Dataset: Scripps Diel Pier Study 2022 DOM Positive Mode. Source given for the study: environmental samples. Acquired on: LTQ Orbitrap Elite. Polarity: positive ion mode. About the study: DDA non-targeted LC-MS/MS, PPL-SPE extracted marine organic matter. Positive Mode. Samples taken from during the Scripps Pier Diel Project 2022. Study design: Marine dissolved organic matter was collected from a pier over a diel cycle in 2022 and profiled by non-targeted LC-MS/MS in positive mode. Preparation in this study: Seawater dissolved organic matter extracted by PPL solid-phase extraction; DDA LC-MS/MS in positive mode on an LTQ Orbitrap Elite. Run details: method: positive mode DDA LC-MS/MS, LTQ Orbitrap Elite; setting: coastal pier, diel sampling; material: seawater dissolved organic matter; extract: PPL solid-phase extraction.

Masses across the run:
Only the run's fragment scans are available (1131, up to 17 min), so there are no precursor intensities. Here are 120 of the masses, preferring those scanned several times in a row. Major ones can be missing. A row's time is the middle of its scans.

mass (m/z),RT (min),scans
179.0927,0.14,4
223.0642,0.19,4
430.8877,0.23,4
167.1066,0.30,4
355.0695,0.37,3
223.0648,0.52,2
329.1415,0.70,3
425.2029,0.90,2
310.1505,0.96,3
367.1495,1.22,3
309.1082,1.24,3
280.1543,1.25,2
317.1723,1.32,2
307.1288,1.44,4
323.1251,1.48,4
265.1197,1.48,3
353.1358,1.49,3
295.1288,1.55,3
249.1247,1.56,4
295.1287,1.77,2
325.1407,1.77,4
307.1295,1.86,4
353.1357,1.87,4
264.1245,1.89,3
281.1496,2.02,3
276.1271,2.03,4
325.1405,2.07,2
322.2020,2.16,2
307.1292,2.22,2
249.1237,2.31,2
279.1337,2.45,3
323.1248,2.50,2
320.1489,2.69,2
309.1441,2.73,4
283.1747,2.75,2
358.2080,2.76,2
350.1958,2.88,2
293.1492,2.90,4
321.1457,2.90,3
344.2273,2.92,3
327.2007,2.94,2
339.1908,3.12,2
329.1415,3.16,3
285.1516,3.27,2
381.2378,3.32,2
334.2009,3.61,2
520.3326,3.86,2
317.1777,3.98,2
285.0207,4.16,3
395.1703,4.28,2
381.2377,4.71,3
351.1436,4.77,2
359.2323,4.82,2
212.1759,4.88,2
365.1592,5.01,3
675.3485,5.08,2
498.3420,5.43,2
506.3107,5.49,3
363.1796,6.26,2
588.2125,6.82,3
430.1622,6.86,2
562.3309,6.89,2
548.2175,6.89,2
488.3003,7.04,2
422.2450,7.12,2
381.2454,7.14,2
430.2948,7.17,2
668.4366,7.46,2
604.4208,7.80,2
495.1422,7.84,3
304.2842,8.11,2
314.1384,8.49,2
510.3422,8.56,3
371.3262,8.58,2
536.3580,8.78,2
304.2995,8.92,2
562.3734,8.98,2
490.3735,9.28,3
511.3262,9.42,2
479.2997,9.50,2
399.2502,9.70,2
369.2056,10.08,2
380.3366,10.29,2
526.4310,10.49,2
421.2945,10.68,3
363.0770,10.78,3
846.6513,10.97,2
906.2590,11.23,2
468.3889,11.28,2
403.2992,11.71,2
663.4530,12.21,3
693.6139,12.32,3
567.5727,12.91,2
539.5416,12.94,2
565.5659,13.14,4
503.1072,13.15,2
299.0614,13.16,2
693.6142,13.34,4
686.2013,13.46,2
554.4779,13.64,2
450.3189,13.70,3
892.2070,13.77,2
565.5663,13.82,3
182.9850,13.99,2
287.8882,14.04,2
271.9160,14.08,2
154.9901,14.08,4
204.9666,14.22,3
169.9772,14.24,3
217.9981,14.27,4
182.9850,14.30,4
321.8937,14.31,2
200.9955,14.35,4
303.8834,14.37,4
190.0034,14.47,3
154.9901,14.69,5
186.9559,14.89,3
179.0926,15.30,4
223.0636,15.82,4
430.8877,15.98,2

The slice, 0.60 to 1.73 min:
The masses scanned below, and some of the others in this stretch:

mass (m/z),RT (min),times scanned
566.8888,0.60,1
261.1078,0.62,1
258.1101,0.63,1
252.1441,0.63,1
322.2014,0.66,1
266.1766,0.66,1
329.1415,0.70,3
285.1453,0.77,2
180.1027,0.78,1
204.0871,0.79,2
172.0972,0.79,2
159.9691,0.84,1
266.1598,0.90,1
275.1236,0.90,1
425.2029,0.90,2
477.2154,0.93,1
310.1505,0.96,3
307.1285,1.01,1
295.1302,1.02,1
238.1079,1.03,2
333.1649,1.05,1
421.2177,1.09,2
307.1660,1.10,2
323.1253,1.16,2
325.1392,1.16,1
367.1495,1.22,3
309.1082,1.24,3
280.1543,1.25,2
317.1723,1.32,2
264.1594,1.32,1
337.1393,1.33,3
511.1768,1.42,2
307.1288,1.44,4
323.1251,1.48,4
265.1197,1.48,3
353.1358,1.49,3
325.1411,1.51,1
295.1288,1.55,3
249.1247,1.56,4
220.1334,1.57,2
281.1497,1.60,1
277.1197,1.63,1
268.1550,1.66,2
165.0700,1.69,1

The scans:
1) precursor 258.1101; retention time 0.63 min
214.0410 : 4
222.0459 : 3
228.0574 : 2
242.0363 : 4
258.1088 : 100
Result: Best ion formula, uncertain: C8H21NO6P+. This scan alone may not settle the call.

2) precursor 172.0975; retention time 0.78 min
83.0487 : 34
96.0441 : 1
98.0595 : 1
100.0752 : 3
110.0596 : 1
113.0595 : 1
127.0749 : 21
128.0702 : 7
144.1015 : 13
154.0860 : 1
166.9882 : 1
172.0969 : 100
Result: Mass differences fit CO to 144.1015, CH3NO to 127.0749. Fragments with one fitting formula: 144.1015 C7H14NO2+, 128.0702 C6H10NO2+, 127.0749 C7H11O2+, 100.0752 C5H10NO+, 83.0487 C5H7O+. No formula scored well. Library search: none.

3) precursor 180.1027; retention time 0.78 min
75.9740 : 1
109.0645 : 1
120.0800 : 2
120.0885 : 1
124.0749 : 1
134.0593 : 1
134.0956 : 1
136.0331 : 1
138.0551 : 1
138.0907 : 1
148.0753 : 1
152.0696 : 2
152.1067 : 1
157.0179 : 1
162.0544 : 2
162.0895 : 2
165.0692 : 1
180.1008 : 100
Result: Mass differences fit CO to 152.1067, CH4O to 148.0753, C3H6 to 138.0551, C2H6O to 134.0593. Fragments with one fitting formula: 152.1067 C9H14NO+, 152.0696 C8H10NO2+, 138.0907 C8H12NO+, 134.0956 C9H12N+, 124.0749 C7H10NO+, 120.0800 C8H10N+, 109.0645 C7H9O+. No formula scored well. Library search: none.

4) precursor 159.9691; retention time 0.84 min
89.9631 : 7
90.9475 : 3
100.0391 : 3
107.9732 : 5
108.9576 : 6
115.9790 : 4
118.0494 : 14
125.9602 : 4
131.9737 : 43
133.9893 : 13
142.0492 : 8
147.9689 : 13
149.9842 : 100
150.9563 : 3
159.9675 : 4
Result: Likely inorganic or metal-containing ion.

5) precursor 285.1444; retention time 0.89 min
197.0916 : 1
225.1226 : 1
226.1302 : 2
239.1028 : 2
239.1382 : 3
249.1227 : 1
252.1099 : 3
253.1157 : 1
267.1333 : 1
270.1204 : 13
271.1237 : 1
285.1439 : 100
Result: Likely Palythene, CC=CNC1=C(OC)C(=NCC(=O)O)CC(O)(CO)C1 (C13H20N2O5, [M+H]+). Likely class: Carboxylic acids and derivatives.
Candidates for C13H20N2O5 [M+H]+, with the chance of each: Palythene, CC=CNC1=C(OC)C(=NCC(=O)O)CC(O)(CO)C1: 74%; none of these: 26%
Assigned peaks: 285.1439 C13H21N2O5+ precursor; 270.1204 C12H18N2O5+•; 267.1333 C13H19N2O4+ loss of H2O; 252.1099 C12H16N2O4+•; 249.1227 C13H17N2O3+ loss of 2 H2O; 239.1382 C12H19N2O3+ loss of CH2O2; 226.1302 C11H18N2O3+•; 225.1226 C11H17N2O3+ (piece *N=C1CC(O)(CO)CC(NC=CC)=C1OC); 197.0916 C9H13N2O3+ loss of C4H8O2

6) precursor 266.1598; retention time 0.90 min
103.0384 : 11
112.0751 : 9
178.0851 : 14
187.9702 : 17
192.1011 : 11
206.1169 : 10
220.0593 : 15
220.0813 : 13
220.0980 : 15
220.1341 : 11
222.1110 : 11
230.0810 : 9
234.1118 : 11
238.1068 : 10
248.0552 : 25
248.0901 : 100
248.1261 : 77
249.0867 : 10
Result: Best ion formula, uncertain: C11H24NO6+. The call may need more than this one scan.

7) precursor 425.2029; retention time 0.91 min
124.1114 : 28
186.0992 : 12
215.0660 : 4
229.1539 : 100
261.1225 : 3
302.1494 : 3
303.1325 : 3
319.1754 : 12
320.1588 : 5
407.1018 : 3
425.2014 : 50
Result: Formula candidates: C19H29N4O7+ 0.72. Top candidate: [M+H]+ of C19H28N4O7. Under C19H29N4O7+: fragment formulas: 320.1588 C16H22N3O4+, 319.1754 C16H23N4O3+, 229.1539 C11H21N2O3+, 215.0660 C8H11N2O5+, 124.1114 C8H14N+. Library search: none.

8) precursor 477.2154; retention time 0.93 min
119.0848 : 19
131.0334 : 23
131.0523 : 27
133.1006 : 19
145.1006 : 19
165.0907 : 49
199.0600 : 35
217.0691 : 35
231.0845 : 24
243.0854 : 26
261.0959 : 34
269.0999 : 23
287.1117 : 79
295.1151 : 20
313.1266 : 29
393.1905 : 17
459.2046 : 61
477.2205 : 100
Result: Mass differences fit H2O to 459.2046. Fragments with one fitting formula: 165.0907 C10H13O2+, 145.1006 C11H13+, 133.1006 C10H13+, 131.0334 C5H7O4+, 119.0848 C9H11+. No formula scored well. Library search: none.

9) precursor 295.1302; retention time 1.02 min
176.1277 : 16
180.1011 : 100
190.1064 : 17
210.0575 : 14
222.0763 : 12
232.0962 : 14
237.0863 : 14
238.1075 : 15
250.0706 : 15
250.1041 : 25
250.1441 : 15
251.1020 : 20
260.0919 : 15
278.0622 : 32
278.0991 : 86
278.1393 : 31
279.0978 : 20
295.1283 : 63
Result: Best ion formula, uncertain: C14H19N2O5+.

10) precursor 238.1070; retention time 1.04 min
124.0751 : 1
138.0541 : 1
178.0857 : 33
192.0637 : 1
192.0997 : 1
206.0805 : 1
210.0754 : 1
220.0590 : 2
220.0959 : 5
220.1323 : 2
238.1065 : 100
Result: C12H16NO4+; most likely C12H15NO4 as [M+H]+. No structure assigned.
Assigned peaks: 238.1065 C12H16NO4+ precursor; 220.0959 C12H14NO3+ loss of H2O; 178.0857 C10H12NO2+ loss of C2H4O2

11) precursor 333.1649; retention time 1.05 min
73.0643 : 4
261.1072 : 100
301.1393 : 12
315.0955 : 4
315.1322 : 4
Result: Formula candidates: C14H25N2O7+ 0.13. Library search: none.

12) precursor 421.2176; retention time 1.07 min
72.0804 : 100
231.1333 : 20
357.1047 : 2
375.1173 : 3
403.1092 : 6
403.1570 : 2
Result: Fragments with one fitting formula: 72.0804 C4H10N+. Formula candidates: C18H33N2O9+ 0.38. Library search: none.

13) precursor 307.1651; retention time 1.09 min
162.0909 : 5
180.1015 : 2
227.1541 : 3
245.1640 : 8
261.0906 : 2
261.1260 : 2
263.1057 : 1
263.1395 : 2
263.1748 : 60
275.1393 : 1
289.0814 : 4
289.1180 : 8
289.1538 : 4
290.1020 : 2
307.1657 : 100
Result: Best ion formula, uncertain: C16H23N2O4+. The call may need more than this one scan.
Assigned peaks: 307.1657 C16H23N2O4+ precursor; 289.1538 C16H21N2O3+ loss of H2O; 263.1748 C15H23N2O2+ loss of CO2; 245.1640 C15H21N2O+ loss of CH2O3; 227.1541 C15H19N2+ loss of CH4O4; 162.0909 C10H12NO+

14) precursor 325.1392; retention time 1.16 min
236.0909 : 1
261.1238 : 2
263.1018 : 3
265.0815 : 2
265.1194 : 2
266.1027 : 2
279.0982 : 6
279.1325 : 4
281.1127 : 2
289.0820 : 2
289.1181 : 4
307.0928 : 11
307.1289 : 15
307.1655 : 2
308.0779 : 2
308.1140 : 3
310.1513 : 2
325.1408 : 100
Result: Mass differences fit H2O to 307.1289, 2 H2O to 289.1181, CH2O2 to 279.1325. No formula scored well. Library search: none.

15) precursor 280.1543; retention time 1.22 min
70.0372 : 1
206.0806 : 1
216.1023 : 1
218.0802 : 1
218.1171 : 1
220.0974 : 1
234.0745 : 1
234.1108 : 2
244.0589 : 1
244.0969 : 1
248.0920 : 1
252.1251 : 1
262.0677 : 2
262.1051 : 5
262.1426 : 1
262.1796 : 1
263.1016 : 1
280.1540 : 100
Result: Best ion formula, uncertain: C15H22NO4+. The call may need more than this one scan.

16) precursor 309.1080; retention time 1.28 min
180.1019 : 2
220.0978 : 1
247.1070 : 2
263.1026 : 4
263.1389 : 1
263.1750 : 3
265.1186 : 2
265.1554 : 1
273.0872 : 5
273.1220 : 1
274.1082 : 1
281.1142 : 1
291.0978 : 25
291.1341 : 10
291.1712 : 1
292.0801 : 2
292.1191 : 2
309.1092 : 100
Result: Mass differences fit H2O to 291.0978, 2 H2O to 273.0872, CH2O2 to 263.1026. No formula scored well. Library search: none.

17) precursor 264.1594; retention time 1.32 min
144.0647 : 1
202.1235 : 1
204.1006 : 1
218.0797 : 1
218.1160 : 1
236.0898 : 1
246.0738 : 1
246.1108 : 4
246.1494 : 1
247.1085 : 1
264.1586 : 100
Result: Composition C15H22NO3+; not identified further. This scan alone may not settle the call.

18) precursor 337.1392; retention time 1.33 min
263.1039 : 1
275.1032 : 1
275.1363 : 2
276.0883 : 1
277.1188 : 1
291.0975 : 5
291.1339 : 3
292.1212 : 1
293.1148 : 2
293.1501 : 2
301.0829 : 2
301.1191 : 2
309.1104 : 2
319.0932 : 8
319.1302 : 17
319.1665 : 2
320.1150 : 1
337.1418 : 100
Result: Mass differences fit CH2O2 to 291.1339, C2H6O to 291.0975. No formula scored well. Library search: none.

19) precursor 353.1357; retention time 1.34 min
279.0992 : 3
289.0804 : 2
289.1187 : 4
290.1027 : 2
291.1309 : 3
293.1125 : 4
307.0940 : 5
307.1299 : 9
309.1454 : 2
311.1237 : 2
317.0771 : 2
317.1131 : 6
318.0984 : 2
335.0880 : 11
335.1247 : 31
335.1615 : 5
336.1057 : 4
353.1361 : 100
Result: Mass differences fit H2O to 335.1247, 2 H2O to 317.1131, CH2O2 to 307.1299, C2H6O to 307.0940. No formula scored well. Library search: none.

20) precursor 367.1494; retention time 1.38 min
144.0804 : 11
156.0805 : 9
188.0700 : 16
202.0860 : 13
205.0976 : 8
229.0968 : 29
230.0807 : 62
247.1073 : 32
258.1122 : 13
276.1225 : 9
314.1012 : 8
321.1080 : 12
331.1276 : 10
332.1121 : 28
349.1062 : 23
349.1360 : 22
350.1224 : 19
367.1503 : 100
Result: [M+H]+ of C17H22N2O7; best candidate, uncertain: Tryptophan 2-C-mannoside, NC(Cc1c(C2OC(CO)C(O)C(O)C2O)[nH]c2ccccc12)C(=O)O.
Candidates for C17H22N2O7 [M+H]+, with the chance of each: Tryptophan 2-C-mannoside, NC(Cc1c(C2OC(CO)C(O)C(O)C2O)[nH]c2ccccc12)C(=O)O: 60%; O=C(O)C1Cc2c([nH]c3ccccc23)C(C(O)C(O)C(O)C(O)CO)N1: 10%; 1-beta-D-Glucopyranosyl-L-tryptophan, NC(Cc1cn(C2OC(CO)C(O)C(O)C2O)c2ccccc12)C(=O)O: 6%; none of these: 24%
Assigned peaks: 367.1503 C17H23N2O7+ precursor; 350.1224 C17H20NO7+ loss of NH3; 332.1121 C17H18NO6+ loss of H2O + NH3; 331.1276 C17H19N2O5+ loss of 2 H2O; 314.1012 C17H16NO5+ loss of 2 H2O + NH3; 276.1225 C15H18NO4+ loss of C2H5NO3; 258.1122 C15H16NO3+; 247.1073 C13H15N2O3+; 230.0807 C13H12NO3+; 229.0968 C13H13N2O2+; 202.0860 C12H12NO2+; 188.0700 C11H10NO2+; 156.0805 C11H10N+; 144.0804 C10H10N+

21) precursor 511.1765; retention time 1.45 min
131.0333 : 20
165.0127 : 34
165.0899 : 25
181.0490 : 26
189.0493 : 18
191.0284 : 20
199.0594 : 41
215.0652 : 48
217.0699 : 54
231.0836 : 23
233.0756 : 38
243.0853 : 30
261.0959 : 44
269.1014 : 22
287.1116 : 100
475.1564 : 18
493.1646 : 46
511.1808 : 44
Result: Mass differences fit H2O to 493.1646. Fragments with one fitting formula: 131.0333 C5H7O4+. No formula scored well. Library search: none.

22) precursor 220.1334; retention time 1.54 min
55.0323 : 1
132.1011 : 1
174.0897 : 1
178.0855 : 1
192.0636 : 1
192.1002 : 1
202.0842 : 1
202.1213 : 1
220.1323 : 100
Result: C13H18NO2+; most likely C13H17NO2 as [M+H]+. No structure assigned. This scan alone may not settle the call.
Assigned peaks: 220.1323 C13H18NO2+ precursor; 202.1213 C13H16NO+ loss of H2O; 192.1002 C11H14NO2+ loss of C2H4; 178.0855 C10H12NO2+ loss of C3H6; 174.0897 C11H12NO+ loss of C2H6O; 132.1011 C6H14NO2+ loss of C7H4

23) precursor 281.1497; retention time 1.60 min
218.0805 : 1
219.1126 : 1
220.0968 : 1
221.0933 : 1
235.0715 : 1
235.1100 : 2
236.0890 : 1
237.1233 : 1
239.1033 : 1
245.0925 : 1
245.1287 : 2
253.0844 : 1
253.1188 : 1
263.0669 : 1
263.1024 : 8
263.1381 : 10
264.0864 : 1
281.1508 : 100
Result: Mass differences fit H2O to 263.1381, C2H4 to 253.1188, 2 H2O to 245.1287. No formula scored well. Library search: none.

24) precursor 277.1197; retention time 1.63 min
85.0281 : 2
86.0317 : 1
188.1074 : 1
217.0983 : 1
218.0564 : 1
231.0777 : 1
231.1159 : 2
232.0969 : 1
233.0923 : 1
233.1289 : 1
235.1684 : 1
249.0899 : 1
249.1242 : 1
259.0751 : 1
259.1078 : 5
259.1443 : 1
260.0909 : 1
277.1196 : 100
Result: Probably not a sample metabolite as such: calcium adduct ion, CaC11H22N2O2Na+.

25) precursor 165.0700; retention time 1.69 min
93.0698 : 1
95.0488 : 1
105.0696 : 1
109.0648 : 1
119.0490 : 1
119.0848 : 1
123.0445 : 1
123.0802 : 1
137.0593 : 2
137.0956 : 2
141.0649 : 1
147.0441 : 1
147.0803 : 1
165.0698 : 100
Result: No formula scored well. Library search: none.

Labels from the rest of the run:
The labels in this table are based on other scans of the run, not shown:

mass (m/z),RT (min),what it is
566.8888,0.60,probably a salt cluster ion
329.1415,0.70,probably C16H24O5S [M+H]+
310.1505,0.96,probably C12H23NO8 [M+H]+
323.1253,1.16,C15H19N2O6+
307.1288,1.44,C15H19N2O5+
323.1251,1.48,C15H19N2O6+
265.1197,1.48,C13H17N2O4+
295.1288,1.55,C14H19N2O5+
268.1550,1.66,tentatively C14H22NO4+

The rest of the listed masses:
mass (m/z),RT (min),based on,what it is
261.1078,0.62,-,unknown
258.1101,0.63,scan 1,tentatively C8H21NO6P+
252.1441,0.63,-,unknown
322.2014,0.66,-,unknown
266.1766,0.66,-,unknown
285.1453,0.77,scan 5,"likely Palythene, C13H20N2O5 [M+H]+"
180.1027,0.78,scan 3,unknown
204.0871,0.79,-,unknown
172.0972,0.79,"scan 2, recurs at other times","unknown (perhaps background, or a peak's tail)"
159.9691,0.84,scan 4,probably an inorganic or metal-containing ion
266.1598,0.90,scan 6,tentatively C11H24NO6+
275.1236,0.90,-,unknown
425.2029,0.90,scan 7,unknown
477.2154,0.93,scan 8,unknown
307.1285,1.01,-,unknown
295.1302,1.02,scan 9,tentatively C14H19N2O5+
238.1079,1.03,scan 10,probably C12H15NO4 [M+H]+
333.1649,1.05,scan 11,unknown
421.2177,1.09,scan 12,unknown
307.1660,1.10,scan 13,tentatively C16H23N2O4+
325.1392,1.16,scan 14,unknown
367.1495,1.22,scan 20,"tentatively Tryptophan 2-C-mannoside, C17H22N2O7 [M+H]+"
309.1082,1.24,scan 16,unknown
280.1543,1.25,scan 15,tentatively C15H22NO4+
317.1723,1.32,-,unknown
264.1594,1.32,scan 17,probably C15H22NO3+
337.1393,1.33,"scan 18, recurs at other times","unknown (perhaps background, or a peak's tail)"
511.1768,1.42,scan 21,unknown
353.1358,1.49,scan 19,unknown
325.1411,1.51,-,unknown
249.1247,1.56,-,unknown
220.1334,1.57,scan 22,probably C13H17NO2 [M+H]+
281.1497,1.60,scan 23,unknown
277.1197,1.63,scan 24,probably a calcium adduct ion
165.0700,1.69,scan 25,unknown